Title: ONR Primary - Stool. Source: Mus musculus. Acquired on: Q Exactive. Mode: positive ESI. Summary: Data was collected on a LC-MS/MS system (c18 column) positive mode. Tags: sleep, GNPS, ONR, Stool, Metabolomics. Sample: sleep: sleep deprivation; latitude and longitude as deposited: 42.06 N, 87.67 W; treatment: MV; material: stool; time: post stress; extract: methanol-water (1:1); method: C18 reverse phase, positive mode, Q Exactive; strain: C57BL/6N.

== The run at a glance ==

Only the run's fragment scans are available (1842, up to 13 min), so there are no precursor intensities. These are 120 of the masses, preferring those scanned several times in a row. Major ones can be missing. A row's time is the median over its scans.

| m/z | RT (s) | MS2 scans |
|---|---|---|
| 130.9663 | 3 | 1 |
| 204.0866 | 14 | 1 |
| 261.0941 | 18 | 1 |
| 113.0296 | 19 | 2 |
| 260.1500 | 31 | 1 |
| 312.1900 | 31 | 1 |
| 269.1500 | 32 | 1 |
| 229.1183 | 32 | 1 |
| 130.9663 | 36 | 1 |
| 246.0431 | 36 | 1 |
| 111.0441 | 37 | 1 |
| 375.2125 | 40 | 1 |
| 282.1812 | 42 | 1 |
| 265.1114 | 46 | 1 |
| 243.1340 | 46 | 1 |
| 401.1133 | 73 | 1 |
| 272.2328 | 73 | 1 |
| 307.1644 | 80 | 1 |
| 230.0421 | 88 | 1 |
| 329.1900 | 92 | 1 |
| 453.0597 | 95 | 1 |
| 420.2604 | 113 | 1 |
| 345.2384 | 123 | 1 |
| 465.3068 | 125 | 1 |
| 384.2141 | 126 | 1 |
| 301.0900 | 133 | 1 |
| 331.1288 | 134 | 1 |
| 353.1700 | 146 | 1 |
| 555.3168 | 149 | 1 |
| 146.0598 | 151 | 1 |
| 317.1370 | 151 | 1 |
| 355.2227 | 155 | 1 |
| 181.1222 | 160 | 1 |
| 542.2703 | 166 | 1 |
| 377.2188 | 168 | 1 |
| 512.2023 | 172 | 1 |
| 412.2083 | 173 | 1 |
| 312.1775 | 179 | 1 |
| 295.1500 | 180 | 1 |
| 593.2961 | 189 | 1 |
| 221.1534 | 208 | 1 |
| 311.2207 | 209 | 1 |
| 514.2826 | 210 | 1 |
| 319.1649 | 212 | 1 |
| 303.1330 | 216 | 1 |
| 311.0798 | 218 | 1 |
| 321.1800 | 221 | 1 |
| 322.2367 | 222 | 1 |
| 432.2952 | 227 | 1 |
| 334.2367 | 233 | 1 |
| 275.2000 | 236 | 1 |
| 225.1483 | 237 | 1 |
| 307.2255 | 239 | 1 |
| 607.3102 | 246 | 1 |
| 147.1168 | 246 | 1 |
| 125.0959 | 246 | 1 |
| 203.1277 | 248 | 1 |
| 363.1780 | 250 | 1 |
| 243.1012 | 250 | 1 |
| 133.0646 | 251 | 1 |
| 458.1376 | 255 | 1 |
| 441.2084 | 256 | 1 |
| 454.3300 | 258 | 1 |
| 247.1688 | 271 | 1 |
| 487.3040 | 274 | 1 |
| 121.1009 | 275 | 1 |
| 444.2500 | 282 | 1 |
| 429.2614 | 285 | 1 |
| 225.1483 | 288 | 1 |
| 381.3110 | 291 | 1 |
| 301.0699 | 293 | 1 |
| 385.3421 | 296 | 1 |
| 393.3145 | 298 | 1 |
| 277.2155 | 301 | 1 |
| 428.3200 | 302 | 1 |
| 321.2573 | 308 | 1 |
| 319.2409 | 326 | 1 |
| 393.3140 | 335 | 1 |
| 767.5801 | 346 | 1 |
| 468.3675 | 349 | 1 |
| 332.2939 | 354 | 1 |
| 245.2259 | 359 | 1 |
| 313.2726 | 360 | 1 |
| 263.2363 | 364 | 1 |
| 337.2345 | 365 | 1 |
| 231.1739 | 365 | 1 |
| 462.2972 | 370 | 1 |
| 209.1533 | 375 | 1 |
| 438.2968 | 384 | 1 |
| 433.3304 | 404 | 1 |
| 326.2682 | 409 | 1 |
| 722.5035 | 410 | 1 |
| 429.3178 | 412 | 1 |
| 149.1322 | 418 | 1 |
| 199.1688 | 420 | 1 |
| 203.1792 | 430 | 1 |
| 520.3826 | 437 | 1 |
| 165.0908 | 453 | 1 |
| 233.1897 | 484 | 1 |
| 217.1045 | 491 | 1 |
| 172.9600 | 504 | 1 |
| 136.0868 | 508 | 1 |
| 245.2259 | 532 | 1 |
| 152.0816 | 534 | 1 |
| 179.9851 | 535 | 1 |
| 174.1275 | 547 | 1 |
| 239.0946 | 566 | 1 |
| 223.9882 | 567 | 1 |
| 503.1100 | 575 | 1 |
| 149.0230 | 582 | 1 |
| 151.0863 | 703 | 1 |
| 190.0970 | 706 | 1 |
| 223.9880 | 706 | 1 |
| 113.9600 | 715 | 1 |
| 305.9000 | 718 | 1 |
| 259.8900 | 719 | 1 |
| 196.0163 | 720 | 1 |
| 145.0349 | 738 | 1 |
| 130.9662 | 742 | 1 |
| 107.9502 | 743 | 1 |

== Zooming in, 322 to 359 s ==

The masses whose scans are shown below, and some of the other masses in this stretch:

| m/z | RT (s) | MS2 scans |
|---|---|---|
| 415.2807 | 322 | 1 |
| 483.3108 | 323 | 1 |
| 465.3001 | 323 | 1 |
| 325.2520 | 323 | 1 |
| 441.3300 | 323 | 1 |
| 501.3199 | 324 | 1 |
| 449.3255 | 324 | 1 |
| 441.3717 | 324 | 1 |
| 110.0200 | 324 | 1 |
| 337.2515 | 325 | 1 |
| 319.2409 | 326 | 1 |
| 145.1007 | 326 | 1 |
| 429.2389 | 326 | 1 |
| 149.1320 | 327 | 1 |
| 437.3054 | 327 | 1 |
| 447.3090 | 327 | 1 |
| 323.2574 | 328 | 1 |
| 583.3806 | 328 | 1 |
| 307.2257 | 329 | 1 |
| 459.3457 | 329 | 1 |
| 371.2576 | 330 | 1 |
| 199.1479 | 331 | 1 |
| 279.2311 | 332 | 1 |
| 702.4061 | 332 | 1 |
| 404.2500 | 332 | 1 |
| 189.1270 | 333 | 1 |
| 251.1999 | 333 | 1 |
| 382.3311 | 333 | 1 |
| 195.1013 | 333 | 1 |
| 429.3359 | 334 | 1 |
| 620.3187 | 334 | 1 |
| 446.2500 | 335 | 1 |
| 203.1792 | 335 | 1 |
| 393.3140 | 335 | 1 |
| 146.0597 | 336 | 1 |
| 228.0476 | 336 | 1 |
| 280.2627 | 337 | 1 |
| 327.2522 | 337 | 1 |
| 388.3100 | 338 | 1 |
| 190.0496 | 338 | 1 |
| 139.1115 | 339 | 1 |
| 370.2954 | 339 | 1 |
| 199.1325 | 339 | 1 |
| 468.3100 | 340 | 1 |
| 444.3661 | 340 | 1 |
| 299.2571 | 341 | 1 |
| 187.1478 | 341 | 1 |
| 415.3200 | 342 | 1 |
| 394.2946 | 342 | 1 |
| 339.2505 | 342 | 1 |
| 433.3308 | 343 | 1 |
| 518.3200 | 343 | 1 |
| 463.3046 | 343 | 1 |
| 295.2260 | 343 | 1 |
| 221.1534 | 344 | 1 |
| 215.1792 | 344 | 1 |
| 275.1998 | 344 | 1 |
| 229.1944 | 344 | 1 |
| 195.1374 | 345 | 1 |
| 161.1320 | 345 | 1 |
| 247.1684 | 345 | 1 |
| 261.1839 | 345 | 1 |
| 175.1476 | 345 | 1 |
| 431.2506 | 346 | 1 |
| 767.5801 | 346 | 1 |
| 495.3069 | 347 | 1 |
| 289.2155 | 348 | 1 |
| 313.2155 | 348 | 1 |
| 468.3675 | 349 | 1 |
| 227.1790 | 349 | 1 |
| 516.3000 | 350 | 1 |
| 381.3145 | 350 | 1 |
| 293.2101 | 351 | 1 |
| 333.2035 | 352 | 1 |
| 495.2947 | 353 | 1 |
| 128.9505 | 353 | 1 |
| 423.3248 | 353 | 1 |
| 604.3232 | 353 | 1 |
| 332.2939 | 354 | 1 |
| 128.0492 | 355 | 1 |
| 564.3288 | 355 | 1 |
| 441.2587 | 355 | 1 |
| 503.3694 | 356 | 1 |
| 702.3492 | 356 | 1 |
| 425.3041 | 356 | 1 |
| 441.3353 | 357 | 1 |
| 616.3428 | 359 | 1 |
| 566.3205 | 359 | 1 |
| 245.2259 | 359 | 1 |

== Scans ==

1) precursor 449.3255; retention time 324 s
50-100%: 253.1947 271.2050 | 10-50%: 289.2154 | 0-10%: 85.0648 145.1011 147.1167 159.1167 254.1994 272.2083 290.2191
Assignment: Likely formula C27H44O5 ([M+H]+, ion C27H45O5+).
Chance of each structure for C27H44O5 [M+H]+:
  Asperagenin, CC1C2C(CC3C4CC(O)C5CC(O)CCC5(C)C4CCC32C)OC12CCC(C)(O)CO2, p=0.07
  CC1C2C(CC3C4CCC5CC(O)CC(O)C5(C)C4CCC32C)OC12CCC(C)(O)CO2, p=0.03
  not listed, p=0.90
Peak assignments:
  m/z 289.2154 C19H29O2+
  m/z 271.2050 C19H27O+
  m/z 159.1167 C12H15+
  m/z 147.1167 C11H15+
  m/z 145.1011 C11H13+
  m/z 85.0648 C5H9O+

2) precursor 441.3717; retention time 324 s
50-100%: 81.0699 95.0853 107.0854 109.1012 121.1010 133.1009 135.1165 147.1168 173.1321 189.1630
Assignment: Composition C30H49O2+; not identified further. Class: Prenol lipids.
Peak assignments:
  m/z 189.1630 C14H21+
  m/z 173.1321 C13H17+
  m/z 147.1168 C11H15+
  m/z 135.1165 C10H15+
  m/z 133.1009 C10H13+
  m/z 121.1010 C9H13+
  m/z 109.1012 C8H13+
  m/z 107.0854 C8H11+
  m/z 95.0853 C7H11+
  m/z 81.0699 C6H9+

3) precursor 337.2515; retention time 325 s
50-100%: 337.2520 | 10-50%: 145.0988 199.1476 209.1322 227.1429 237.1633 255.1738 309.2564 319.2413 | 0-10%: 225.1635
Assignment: Composition C24H33O+; not identified further.
Peak assignments:
  m/z 337.2520 C24H33O+ precursor
  m/z 319.2413 C24H31+
  m/z 309.2564 C23H33+
  m/z 255.1738 C18H23O+
  m/z 237.1633 C18H21+
  m/z 227.1429 C16H19O+
  m/z 225.1635 C17H21+
  m/z 209.1322 C16H17+
  m/z 199.1476 C15H19+

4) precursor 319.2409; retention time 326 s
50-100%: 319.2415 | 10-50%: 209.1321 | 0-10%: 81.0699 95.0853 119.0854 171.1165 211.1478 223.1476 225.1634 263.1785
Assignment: Composition C24H31+; not identified further.
Peak assignments:
  m/z 319.2415 C24H31+ precursor
  m/z 263.1785 C20H23+
  m/z 225.1634 C17H21+
  m/z 223.1476 C17H19+
  m/z 211.1478 C16H19+
  m/z 209.1321 C16H17+
  m/z 171.1165 C13H15+
  m/z 119.0854 C9H11+
  m/z 95.0853 C7H11+
  m/z 81.0699 C6H9+

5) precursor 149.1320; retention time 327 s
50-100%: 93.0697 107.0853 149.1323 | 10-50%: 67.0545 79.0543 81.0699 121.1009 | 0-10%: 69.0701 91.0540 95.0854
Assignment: Composition C11H17+; not identified further.
Peak assignments:
  m/z 149.1323 C11H17+ precursor
  m/z 121.1009 C9H13+
  m/z 107.0853 C8H11+
  m/z 95.0854 C7H11+
  m/z 93.0697 C7H9+
  m/z 91.0540 C7H7+
  m/z 81.0699 C6H9+
  m/z 79.0543 C6H7+
  m/z 69.0701 C5H9+
  m/z 67.0545 C5H7+

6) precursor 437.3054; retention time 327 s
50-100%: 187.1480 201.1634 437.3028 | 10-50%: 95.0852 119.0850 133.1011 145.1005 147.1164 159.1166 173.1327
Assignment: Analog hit: enoxolone | CC1(C(=O)O)CCC2(C)CCC3(C)C(=CC(=O)C4C5(C)CCC(O)C(C)(C)C5CCC43C)C2C1 | [M+H-H2O]+ | delta -16.0313 | -CH4. Ion formula C29H41O3+. The scaffold is a hypothesis.
Peak assignments:
  m/z 437.3028 C29H41O3+ precursor
  m/z 201.1634 C15H21+
  m/z 187.1480 C14H19+
  m/z 173.1327 C13H17+
  m/z 159.1166 C12H15+
  m/z 147.1164 C11H15+
  m/z 145.1005 C11H13+
  m/z 133.1011 C10H13+
  m/z 119.0850 C9H11+
  m/z 95.0852 C7H11+

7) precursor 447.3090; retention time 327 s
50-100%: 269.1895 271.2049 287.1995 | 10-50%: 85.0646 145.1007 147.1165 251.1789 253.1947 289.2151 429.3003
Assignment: Composition C27H43O5+; not identified further.
Peak assignments:
  m/z 429.3003 C27H41O4+
  m/z 289.2151 C19H29O2+
  m/z 287.1995 C19H27O2+
  m/z 271.2049 C19H27O+
  m/z 269.1895 C19H25O+
  m/z 253.1947 C19H25+
  m/z 147.1165 C11H15+
  m/z 145.1007 C11H13+
  m/z 85.0646 C5H9O+

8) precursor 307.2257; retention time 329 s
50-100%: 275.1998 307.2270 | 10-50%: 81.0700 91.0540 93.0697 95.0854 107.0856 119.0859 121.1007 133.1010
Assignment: Composition C19H31O3+; not identified further.
Peak assignments:
  m/z 307.2270 C19H31O3+ precursor
  m/z 275.1998 C18H27O2+
  m/z 133.1010 C10H13+
  m/z 121.1007 C9H13+
  m/z 119.0859 C9H11+
  m/z 107.0856 C8H11+
  m/z 95.0854 C7H11+
  m/z 93.0697 C7H9+
  m/z 91.0540 C7H7+
  m/z 81.0700 C6H9+

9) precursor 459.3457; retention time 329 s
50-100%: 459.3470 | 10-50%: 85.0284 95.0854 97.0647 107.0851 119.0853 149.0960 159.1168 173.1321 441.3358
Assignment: Composition C29H47O4+; not identified further.
Peak assignments:
  m/z 459.3470 C29H47O4+ precursor
  m/z 441.3358 C29H45O3+
  m/z 173.1321 C13H17+
  m/z 159.1168 C12H15+
  m/z 149.0960 C10H13O+
  m/z 119.0853 C9H11+
  m/z 107.0851 C8H11+
  m/z 97.0647 C6H9O+
  m/z 95.0854 C7H11+
  m/z 85.0284 C4H5O2+

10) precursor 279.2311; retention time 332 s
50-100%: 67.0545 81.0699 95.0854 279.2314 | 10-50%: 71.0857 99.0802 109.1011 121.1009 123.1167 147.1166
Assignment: Composition C18H31O2+; not identified further.
Peak assignments:
  m/z 279.2314 C18H31O2+ precursor
  m/z 147.1166 C11H15+
  m/z 123.1167 C9H15+
  m/z 121.1009 C9H13+
  m/z 109.1011 C8H13+
  m/z 99.0802 C6H11O+
  m/z 95.0854 C7H11+
  m/z 81.0699 C6H9+
  m/z 71.0857 C5H11+
  m/z 67.0545 C5H7+

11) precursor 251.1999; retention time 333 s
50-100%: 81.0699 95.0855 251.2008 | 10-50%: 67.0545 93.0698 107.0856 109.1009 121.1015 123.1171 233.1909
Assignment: Composition C16H27O2+; not identified further. Class: Fatty Acyls.
Peak assignments:
  m/z 251.2008 C16H27O2+ precursor
  m/z 233.1909 C16H25O+
  m/z 123.1171 C9H15+
  m/z 121.1015 C9H13+
  m/z 109.1009 C8H13+
  m/z 107.0856 C8H11+
  m/z 95.0855 C7H11+
  m/z 93.0698 C7H9+
  m/z 81.0699 C6H9+
  m/z 67.0545 C5H7+

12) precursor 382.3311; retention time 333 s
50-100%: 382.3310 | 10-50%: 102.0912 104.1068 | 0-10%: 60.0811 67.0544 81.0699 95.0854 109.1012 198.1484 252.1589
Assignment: Composition C23H44NO3+; not identified further.
Peak assignments:
  m/z 382.3310 C23H44NO3+ precursor
  m/z 198.1484 C11H20NO2+
  m/z 109.1012 C8H13+
  m/z 104.1068 C5H14NO+
  m/z 102.0912 C5H12NO+
  m/z 95.0854 C7H11+
  m/z 81.0699 C6H9+
  m/z 67.0544 C5H7+
  m/z 60.0811 C3H10N+

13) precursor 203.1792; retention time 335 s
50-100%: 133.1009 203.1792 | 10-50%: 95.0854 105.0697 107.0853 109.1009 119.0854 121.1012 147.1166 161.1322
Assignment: Composition C15H23+; not identified further.
Peak assignments:
  m/z 203.1792 C15H23+ precursor
  m/z 161.1322 C12H17+
  m/z 147.1166 C11H15+
  m/z 133.1009 C10H13+
  m/z 121.1012 C9H13+
  m/z 119.0854 C9H11+
  m/z 109.1009 C8H13+
  m/z 107.0853 C8H11+
  m/z 105.0697 C8H9+
  m/z 95.0854 C7H11+

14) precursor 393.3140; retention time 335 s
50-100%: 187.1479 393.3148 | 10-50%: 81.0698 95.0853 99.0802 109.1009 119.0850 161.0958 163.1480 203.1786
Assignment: Composition C28H41O+; not identified further.
Peak assignments:
  m/z 393.3148 C28H41O+ precursor
  m/z 203.1786 C15H23+
  m/z 187.1479 C14H19+
  m/z 163.1480 C12H19+
  m/z 161.0958 C11H13O+
  m/z 119.0850 C9H11+
  m/z 109.1009 C8H13+
  m/z 99.0802 C6H11O+
  m/z 95.0853 C7H11+
  m/z 81.0698 C6H9+

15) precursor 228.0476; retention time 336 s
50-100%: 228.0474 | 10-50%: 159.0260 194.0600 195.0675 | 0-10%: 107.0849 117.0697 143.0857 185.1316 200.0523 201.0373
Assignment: Likely formula C13H9NOS ([M+H]+, ion C13H10NOS+).
Chance of each structure for C13H9NOS [M+H]+:
  2-(1,3-benzothiazol-2-yl)phenol, Oc1ccccc1-c1nc2ccccc2s1, p=0.14
  Nc1ccc2c(c1)C(=O)c1cccc(S)c1-2 (in silico), p=0.08
  Oc1cccc2cc(-c3ccsc3)cnc12 (in silico), p=0.03
  not listed, p=0.75
Peak assignments:
  m/z 228.0474 C13H10NOS+ precursor
  m/z 201.0373 C12H9OS+
  m/z 200.0523 C12H10NS+
  m/z 195.0675 C13H9NO+•
  m/z 194.0600 C13H8NO+
  m/z 159.0260 C10H7S+

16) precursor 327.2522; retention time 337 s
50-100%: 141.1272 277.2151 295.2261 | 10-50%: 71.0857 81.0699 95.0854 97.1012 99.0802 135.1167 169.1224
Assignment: Likely formula C19H34O4 ([M+H]+, ion C19H35O4+). Class: Fatty Acyls.
Chance of each structure for C19H34O4 [M+H]+:
  CCCCCC(=O)CCCC(=O)CCCCCCCC(=O)OC (in silico), p=0.12
  not listed, p=0.88
Peak assignments:
  m/z 295.2261 C18H31O3+
  m/z 277.2151 C18H29O2+
  m/z 169.1224 C10H17O2+
  m/z 141.1272 C9H17O+
  m/z 135.1167 C10H15+
  m/z 99.0802 C6H11O+
  m/z 97.1012 C7H13+
  m/z 95.0854 C7H11+
  m/z 81.0699 C6H9+
  m/z 71.0857 C5H11+

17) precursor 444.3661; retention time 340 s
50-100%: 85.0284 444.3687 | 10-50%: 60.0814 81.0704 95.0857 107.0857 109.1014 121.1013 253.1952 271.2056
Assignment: Level 3: CAR 18:0;O | C25H49NO5 | [M+H]+.
Peak assignments:
  m/z 444.3687 C25H50NO5+ precursor
  m/z 121.1013 C9H13+
  m/z 109.1014 C8H13+
  m/z 107.0857 C8H11+
  m/z 95.0857 C7H11+
  m/z 85.0284 C4H5O2+
  m/z 81.0704 C6H9+
  m/z 60.0814 C3H10N+

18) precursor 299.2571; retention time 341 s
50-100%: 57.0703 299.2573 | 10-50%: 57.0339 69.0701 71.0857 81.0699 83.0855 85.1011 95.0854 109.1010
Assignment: Composition C18H35O3+; not identified further. Class: Glycerolipids.
Peak assignments:
  m/z 299.2573 C18H35O3+ precursor
  m/z 109.1010 C8H13+
  m/z 95.0854 C7H11+
  m/z 85.1011 C6H13+
  m/z 83.0855 C6H11+
  m/z 81.0699 C6H9+
  m/z 71.0857 C5H11+
  m/z 69.0701 C5H9+
  m/z 57.0703 C4H9+
  m/z 57.0339 C3H5O+

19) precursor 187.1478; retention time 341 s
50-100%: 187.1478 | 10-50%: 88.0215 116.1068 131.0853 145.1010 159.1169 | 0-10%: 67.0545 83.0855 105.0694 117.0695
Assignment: Composition C14H19+; not identified further.
Peak assignments:
  m/z 187.1478 C14H19+ precursor
  m/z 159.1169 C12H15+
  m/z 145.1010 C11H13+
  m/z 131.0853 C10H11+
  m/z 117.0695 C9H9+
  m/z 105.0694 C8H9+
  m/z 83.0855 C6H11+
  m/z 67.0545 C5H7+

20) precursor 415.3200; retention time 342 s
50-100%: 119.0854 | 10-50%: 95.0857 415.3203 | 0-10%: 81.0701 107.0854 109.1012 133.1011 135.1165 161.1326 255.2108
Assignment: Composition C27H43O3+; not identified further. Class: Steroids and steroid derivatives.
Peak assignments:
  m/z 415.3203 C27H43O3+ precursor
  m/z 255.2108 C19H27+
  m/z 161.1326 C12H17+
  m/z 135.1165 C10H15+
  m/z 133.1011 C10H13+
  m/z 119.0854 C9H11+
  m/z 109.1012 C8H13+
  m/z 107.0854 C8H11+
  m/z 95.0857 C7H11+
  m/z 81.0701 C6H9+

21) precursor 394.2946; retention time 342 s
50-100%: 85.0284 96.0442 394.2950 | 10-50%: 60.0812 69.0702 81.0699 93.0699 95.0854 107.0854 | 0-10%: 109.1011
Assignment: Ion formula probably C23H40NO4+.
Peak assignments:
  m/z 394.2950 C23H40NO4+ precursor
  m/z 109.1011 C8H13+
  m/z 107.0854 C8H11+
  m/z 96.0442 C5H6NO+
  m/z 95.0854 C7H11+
  m/z 93.0699 C7H9+
  m/z 85.0284 C4H5O2+
  m/z 81.0699 C6H9+
  m/z 69.0702 C5H9+
  m/z 60.0812 C3H10N+

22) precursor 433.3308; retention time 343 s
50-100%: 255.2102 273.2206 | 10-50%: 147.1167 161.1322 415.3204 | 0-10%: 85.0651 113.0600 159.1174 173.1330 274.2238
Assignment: [M+H]+ of C27H44O4; a weak lead is Barbourgenin, CC1C2C(CC3C4CCC5CC(O)CCC5(C)C4CCC32C)OC12CCC(CO)CO2 or something close to it.
Peak assignments:
  m/z 415.3204 C27H43O3+
  m/z 273.2206 C19H29O+
  m/z 255.2102 C19H27+
  m/z 173.1330 C13H17+
  m/z 161.1322 C12H17+
  m/z 159.1174 C12H15+
  m/z 147.1167 C11H15+
  m/z 113.0600 C6H9O2+
  m/z 85.0651 C5H9O+

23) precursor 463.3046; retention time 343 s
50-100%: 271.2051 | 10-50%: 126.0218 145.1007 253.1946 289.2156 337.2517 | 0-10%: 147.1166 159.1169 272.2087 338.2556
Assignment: Likely formula C27H42O6 ([M+H]+, ion C27H43O6+).
Peak assignments:
  m/z 337.2517 C24H33O+
  m/z 289.2156 C19H29O2+
  m/z 271.2051 C19H27O+
  m/z 253.1946 C19H25+
  m/z 159.1169 C12H15+
  m/z 147.1166 C11H15+
  m/z 145.1007 C11H13+

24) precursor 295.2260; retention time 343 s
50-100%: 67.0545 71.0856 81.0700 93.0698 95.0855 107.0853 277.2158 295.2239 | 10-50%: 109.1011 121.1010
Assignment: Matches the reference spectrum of FA 18:3;O: C18H30O3, ion [M+H]+. The places of the oxygens and of any double bond are not determined. Class: fatty acid.
Peak assignments:
  m/z 295.2239 C18H31O3+ precursor
  m/z 277.2158 C18H29O2+
  m/z 121.1010 C9H13+
  m/z 109.1011 C8H13+
  m/z 107.0853 C8H11+
  m/z 95.0855 C7H11+
  m/z 93.0698 C7H9+
  m/z 81.0700 C6H9+
  m/z 71.0856 C5H11+
  m/z 67.0545 C5H7+

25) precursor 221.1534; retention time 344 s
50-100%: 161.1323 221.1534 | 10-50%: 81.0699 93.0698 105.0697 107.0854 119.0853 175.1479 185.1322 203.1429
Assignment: Likely formula C14H20O2 ([M+H]+, ion C14H21O2+).
Peak assignments:
  m/z 221.1534 C14H21O2+ precursor
  m/z 203.1429 C14H19O+
  m/z 185.1322 C14H17+
  m/z 175.1479 C13H19+
  m/z 161.1323 C12H17+
  m/z 119.0853 C9H11+
  m/z 107.0854 C8H11+
  m/z 105.0697 C8H9+
  m/z 93.0698 C7H9+
  m/z 81.0699 C6H9+

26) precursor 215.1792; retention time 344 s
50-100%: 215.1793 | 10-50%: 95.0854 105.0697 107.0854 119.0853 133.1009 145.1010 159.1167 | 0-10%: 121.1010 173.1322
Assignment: Composition C16H23+; not identified further.
Peak assignments:
  m/z 215.1793 C16H23+ precursor
  m/z 173.1322 C13H17+
  m/z 159.1167 C12H15+
  m/z 145.1010 C11H13+
  m/z 133.1009 C10H13+
  m/z 121.1010 C9H13+
  m/z 119.0853 C9H11+
  m/z 107.0854 C8H11+
  m/z 105.0697 C8H9+
  m/z 95.0854 C7H11+

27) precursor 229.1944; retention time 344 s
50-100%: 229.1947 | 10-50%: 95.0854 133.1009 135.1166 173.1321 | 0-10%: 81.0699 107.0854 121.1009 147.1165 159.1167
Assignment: Composition C17H25+; not identified further.
Peak assignments:
  m/z 229.1947 C17H25+ precursor
  m/z 173.1321 C13H17+
  m/z 159.1167 C12H15+
  m/z 147.1165 C11H15+
  m/z 135.1166 C10H15+
  m/z 133.1009 C10H13+
  m/z 121.1009 C9H13+
  m/z 107.0854 C8H11+
  m/z 95.0854 C7H11+
  m/z 81.0699 C6H9+

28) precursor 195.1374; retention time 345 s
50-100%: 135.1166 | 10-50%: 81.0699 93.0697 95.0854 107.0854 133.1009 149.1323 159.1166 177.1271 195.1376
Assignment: Composition C12H19O2+; not identified further. Class: Lactones.
Peak assignments:
  m/z 195.1376 C12H19O2+ precursor
  m/z 177.1271 C12H17O+
  m/z 159.1166 C12H15+
  m/z 149.1323 C11H17+
  m/z 135.1166 C10H15+
  m/z 133.1009 C10H13+
  m/z 107.0854 C8H11+
  m/z 95.0854 C7H11+
  m/z 93.0697 C7H9+
  m/z 81.0699 C6H9+

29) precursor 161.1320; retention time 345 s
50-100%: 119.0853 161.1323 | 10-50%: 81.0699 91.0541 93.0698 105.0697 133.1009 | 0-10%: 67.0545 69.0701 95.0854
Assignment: Composition C12H17+; not identified further.
Peak assignments:
  m/z 161.1323 C12H17+ precursor
  m/z 133.1009 C10H13+
  m/z 119.0853 C9H11+
  m/z 105.0697 C8H9+
  m/z 95.0854 C7H11+
  m/z 93.0698 C7H9+
  m/z 91.0541 C7H7+
  m/z 81.0699 C6H9+
  m/z 69.0701 C5H9+
  m/z 67.0545 C5H7+

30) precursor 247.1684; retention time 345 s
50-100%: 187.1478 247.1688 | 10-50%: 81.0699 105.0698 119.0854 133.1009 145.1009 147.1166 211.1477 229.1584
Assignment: Composition C16H23O2+; not identified further.
Peak assignments:
  m/z 247.1688 C16H23O2+ precursor
  m/z 229.1584 C16H21O+
  m/z 211.1477 C16H19+
  m/z 187.1478 C14H19+
  m/z 147.1166 C11H15+
  m/z 145.1009 C11H13+
  m/z 133.1009 C10H13+
  m/z 119.0854 C9H11+
  m/z 105.0698 C8H9+
  m/z 81.0699 C6H9+

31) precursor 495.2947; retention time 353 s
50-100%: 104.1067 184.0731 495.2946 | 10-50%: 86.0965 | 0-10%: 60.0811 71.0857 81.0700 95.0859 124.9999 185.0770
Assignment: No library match. No confident formula. Low-mass fragments fit 104.1067 C5H14NO+, 86.0965 C5H12N+. Commonly read as 104.1067 (choline), though other structures fit.

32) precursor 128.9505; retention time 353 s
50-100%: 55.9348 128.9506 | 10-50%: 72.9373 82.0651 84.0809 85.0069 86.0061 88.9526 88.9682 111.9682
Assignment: Likely inorganic or metal-containing ion.

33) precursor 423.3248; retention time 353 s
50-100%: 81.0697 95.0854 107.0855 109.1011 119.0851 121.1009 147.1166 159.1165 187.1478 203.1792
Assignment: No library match. Formula candidates: C29H43O2+, score 0.87. If C29H43O2+: fragments: 203.1792 C15H23+, 187.1478 C14H19+, 159.1165 C12H15+, 147.1166 C11H15+, 121.1009 C9H13+, 119.0851 C9H11+, 109.1011 C8H13+, 107.0855 C8H11+, 95.0854 C7H11+, 81.0697 C6H9+.

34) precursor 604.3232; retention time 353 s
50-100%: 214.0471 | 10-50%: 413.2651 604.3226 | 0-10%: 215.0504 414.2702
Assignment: Ion formula probably C34H47NNaO7+.
Chance of each structure for C34H47NO7 [M+Na]+:
  CC(CCC(=O)O)C1CCC2C3C(O)CC4CC(OC(=O)CC5C(=O)Nc6ccccc65)CCC4(C)C3CC(O)C12C (in silico), p=0.23
  not listed, p=0.77
Peak assignments:
  m/z 604.3226 C34H47NNaO7+ precursor
  m/z 413.2651 C24H38NaO4+
  m/z 214.0471 C10H9NNaO3+

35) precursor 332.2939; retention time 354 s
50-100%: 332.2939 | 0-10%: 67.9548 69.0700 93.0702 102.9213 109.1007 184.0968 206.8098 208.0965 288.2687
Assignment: Ion formula probably C22H38NO+. This scan alone may not settle the call.

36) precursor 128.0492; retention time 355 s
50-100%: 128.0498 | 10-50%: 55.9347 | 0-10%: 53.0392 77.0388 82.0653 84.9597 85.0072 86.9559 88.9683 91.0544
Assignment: Composition C9H6N+; not identified further. Another ion of the same compound would help confirm this.

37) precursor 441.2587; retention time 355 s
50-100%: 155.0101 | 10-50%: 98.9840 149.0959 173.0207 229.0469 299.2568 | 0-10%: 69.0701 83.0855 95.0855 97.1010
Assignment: A weak lead: LPG O-14:1, C20H41O8P, [M+H]+.
Peak assignments:
  m/z 299.2568 C18H35O3+
  m/z 229.0469 C6H14O7P+
  m/z 173.0207 C3H10O6P+
  m/z 155.0101 C3H8O5P+
  m/z 149.0959 C10H13O+
  m/z 98.9840 H4O4P+
  m/z 97.1010 C7H13+
  m/z 95.0855 C7H11+
  m/z 83.0855 C6H11+
  m/z 69.0701 C5H9+

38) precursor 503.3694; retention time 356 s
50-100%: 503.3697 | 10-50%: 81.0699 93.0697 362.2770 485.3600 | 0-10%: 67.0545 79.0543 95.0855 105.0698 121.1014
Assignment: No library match. Formula candidates: C26H51N2O7+, score 0.65. If right, neutral C26H50N2O7, [M+H]+. If C26H51N2O7+: assigned product ions: 485.3600 C26H49N2O6+, 121.1014 C9H13+, 105.0698 C8H9+, 95.0855 C7H11+, 93.0697 C7H9+, 81.0699 C6H9+, 79.0543 C6H7+, 67.0545 C5H7+. Precursor loses H2O to 485.3600.

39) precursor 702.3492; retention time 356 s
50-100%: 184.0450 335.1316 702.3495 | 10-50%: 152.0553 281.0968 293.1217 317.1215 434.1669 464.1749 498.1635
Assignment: Likely formula C33H53N5O8S ([M+Na]+, ion C33H53N5NaO8S+).
Peak assignments:
  m/z 702.3495 C33H53N5NaO8S+ precursor
  m/z 184.0450 C4H10NO7+
  m/z 152.0553 C4H10NO5+

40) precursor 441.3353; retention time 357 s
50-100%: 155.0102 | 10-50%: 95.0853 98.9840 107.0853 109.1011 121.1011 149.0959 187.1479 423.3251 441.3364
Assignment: Composition C29H45O3+; not identified further. This scan alone may not settle the call.
Chance of each structure for C29H44O3 [M+H]+:
  Akebonic Acid, C=C1CCC2(C(=O)O)CCC3(C)C(=CCC4C5(C)CCC(O)C(C)(C)C5CCC43C)C2C1, p=0.11
  not listed, p=0.89
Peak assignments:
  m/z 441.3364 C29H45O3+ precursor
  m/z 423.3251 C29H43O2+
  m/z 187.1479 C14H19+
  m/z 149.0959 C10H13O+
  m/z 121.1011 C9H13+
  m/z 109.1011 C8H13+
  m/z 107.0853 C8H11+
  m/z 95.0853 C7H11+

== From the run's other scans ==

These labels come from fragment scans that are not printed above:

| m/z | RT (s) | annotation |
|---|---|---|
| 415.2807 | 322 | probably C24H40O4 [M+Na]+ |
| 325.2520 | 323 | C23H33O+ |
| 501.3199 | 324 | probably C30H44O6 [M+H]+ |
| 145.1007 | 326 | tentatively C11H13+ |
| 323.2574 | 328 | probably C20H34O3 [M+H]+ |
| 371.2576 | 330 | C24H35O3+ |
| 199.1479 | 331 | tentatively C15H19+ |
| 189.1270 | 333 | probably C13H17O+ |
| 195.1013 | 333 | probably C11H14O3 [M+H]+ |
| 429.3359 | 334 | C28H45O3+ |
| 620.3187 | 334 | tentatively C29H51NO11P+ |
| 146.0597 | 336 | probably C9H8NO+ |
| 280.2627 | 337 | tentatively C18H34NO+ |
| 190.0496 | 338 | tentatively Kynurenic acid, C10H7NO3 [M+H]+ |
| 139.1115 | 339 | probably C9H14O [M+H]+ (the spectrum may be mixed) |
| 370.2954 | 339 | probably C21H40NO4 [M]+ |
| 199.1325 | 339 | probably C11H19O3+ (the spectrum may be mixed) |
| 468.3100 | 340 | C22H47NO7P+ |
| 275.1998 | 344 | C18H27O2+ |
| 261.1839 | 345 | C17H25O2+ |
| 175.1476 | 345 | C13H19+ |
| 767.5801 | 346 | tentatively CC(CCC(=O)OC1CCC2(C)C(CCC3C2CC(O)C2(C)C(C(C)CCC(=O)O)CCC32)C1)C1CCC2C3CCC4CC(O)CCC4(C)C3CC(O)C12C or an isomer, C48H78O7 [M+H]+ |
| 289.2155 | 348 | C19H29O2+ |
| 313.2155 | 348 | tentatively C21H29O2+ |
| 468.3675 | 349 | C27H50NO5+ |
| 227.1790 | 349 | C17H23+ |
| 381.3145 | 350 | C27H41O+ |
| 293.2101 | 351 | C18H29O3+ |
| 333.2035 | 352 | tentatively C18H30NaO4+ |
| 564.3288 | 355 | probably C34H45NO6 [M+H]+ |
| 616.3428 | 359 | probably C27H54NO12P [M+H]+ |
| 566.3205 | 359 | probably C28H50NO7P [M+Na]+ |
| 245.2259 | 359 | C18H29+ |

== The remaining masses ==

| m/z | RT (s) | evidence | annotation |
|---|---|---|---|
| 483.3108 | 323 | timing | probably [M+H-H2O]+ of the molecule that gives 501.3199 (C30H44O6) |
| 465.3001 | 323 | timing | probably [M+H-2H2O]+ of the molecule that gives 501.3199 (C30H44O6) |
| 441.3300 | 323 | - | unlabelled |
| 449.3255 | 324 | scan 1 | probably C27H44O5 [M+H]+ |
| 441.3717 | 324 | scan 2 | C30H49O2+ |
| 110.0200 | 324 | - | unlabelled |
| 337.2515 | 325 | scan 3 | C24H33O+ |
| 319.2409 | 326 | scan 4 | C24H31+ |
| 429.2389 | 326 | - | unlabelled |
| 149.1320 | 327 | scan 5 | C11H17+ |
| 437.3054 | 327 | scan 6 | C29H41O3+ |
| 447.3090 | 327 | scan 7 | C27H43O5+ |
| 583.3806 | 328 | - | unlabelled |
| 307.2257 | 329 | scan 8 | C19H31O3+ |
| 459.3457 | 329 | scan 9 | C29H47O4+ |
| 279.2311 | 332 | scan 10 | C18H31O2+ |
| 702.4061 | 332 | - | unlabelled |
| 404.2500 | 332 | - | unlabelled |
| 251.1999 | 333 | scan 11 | C16H27O2+ |
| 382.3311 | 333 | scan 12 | C23H44NO3+ |
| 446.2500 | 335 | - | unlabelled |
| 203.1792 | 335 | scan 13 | C15H23+ |
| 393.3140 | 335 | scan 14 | C28H41O+ |
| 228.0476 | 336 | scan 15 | probably C13H9NOS [M+H]+ |
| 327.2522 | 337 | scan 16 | probably C19H34O4 [M+H]+ |
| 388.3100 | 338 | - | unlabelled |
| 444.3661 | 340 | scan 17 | CAR 18:0;O, C25H49NO5 [M+H]+ |
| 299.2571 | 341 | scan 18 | C18H35O3+ |
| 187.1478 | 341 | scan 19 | C14H19+ |
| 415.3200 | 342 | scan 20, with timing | probably [M+H-H2O]+ of the molecule that gives 433.3308 (tentatively Barbourgenin or an isomer) |
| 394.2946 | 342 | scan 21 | tentatively C23H40NO4+ |
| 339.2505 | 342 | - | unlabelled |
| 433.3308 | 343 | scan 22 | tentatively Barbourgenin or an isomer, C27H44O4 [M+H]+ |
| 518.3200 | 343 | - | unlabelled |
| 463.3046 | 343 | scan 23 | probably C27H42O6 [M+H]+ |
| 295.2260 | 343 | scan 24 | putatively FA 18:3;O, C18H30O3 [M+H]+ |
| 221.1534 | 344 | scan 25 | probably C14H20O2 [M+H]+ |
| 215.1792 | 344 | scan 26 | C16H23+ |
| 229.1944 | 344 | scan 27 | C17H25+ |
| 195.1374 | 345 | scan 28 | C12H19O2+ |
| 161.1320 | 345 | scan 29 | C12H17+ |
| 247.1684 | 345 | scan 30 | C16H23O2+ |
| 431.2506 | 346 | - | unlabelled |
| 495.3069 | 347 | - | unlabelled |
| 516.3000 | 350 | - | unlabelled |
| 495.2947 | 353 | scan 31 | unlabelled |
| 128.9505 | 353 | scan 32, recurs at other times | probably an inorganic or metal-containing ion (perhaps background, or a peak's tail) |
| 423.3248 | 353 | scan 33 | unlabelled |
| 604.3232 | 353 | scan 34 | tentatively C34H47NNaO7+ |
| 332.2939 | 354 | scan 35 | tentatively C22H38NO+ |
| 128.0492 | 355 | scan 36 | probably C9H6N+ |
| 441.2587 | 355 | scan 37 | tentatively LPG O-14:1, C20H41O8P [M+H]+ |
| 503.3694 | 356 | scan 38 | unlabelled |
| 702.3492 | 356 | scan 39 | probably C33H53N5O8S [M+Na]+ |
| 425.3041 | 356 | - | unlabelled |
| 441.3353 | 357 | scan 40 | probably C29H45O3+ |

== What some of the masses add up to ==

- At 324 s, 3 masses probably come from one molecule, C30H44O6: 501.3199 [M+H]+, 483.3108 [M+H-H2O]+ and 465.3001 [M+H-2H2O]+.
- At 343 s, 2 masses probably come from one molecule, tentatively Barbourgenin or an isomer (C27H44O4): 433.3308 [M+H]+ and 415.3200 [M+H-H2O]+.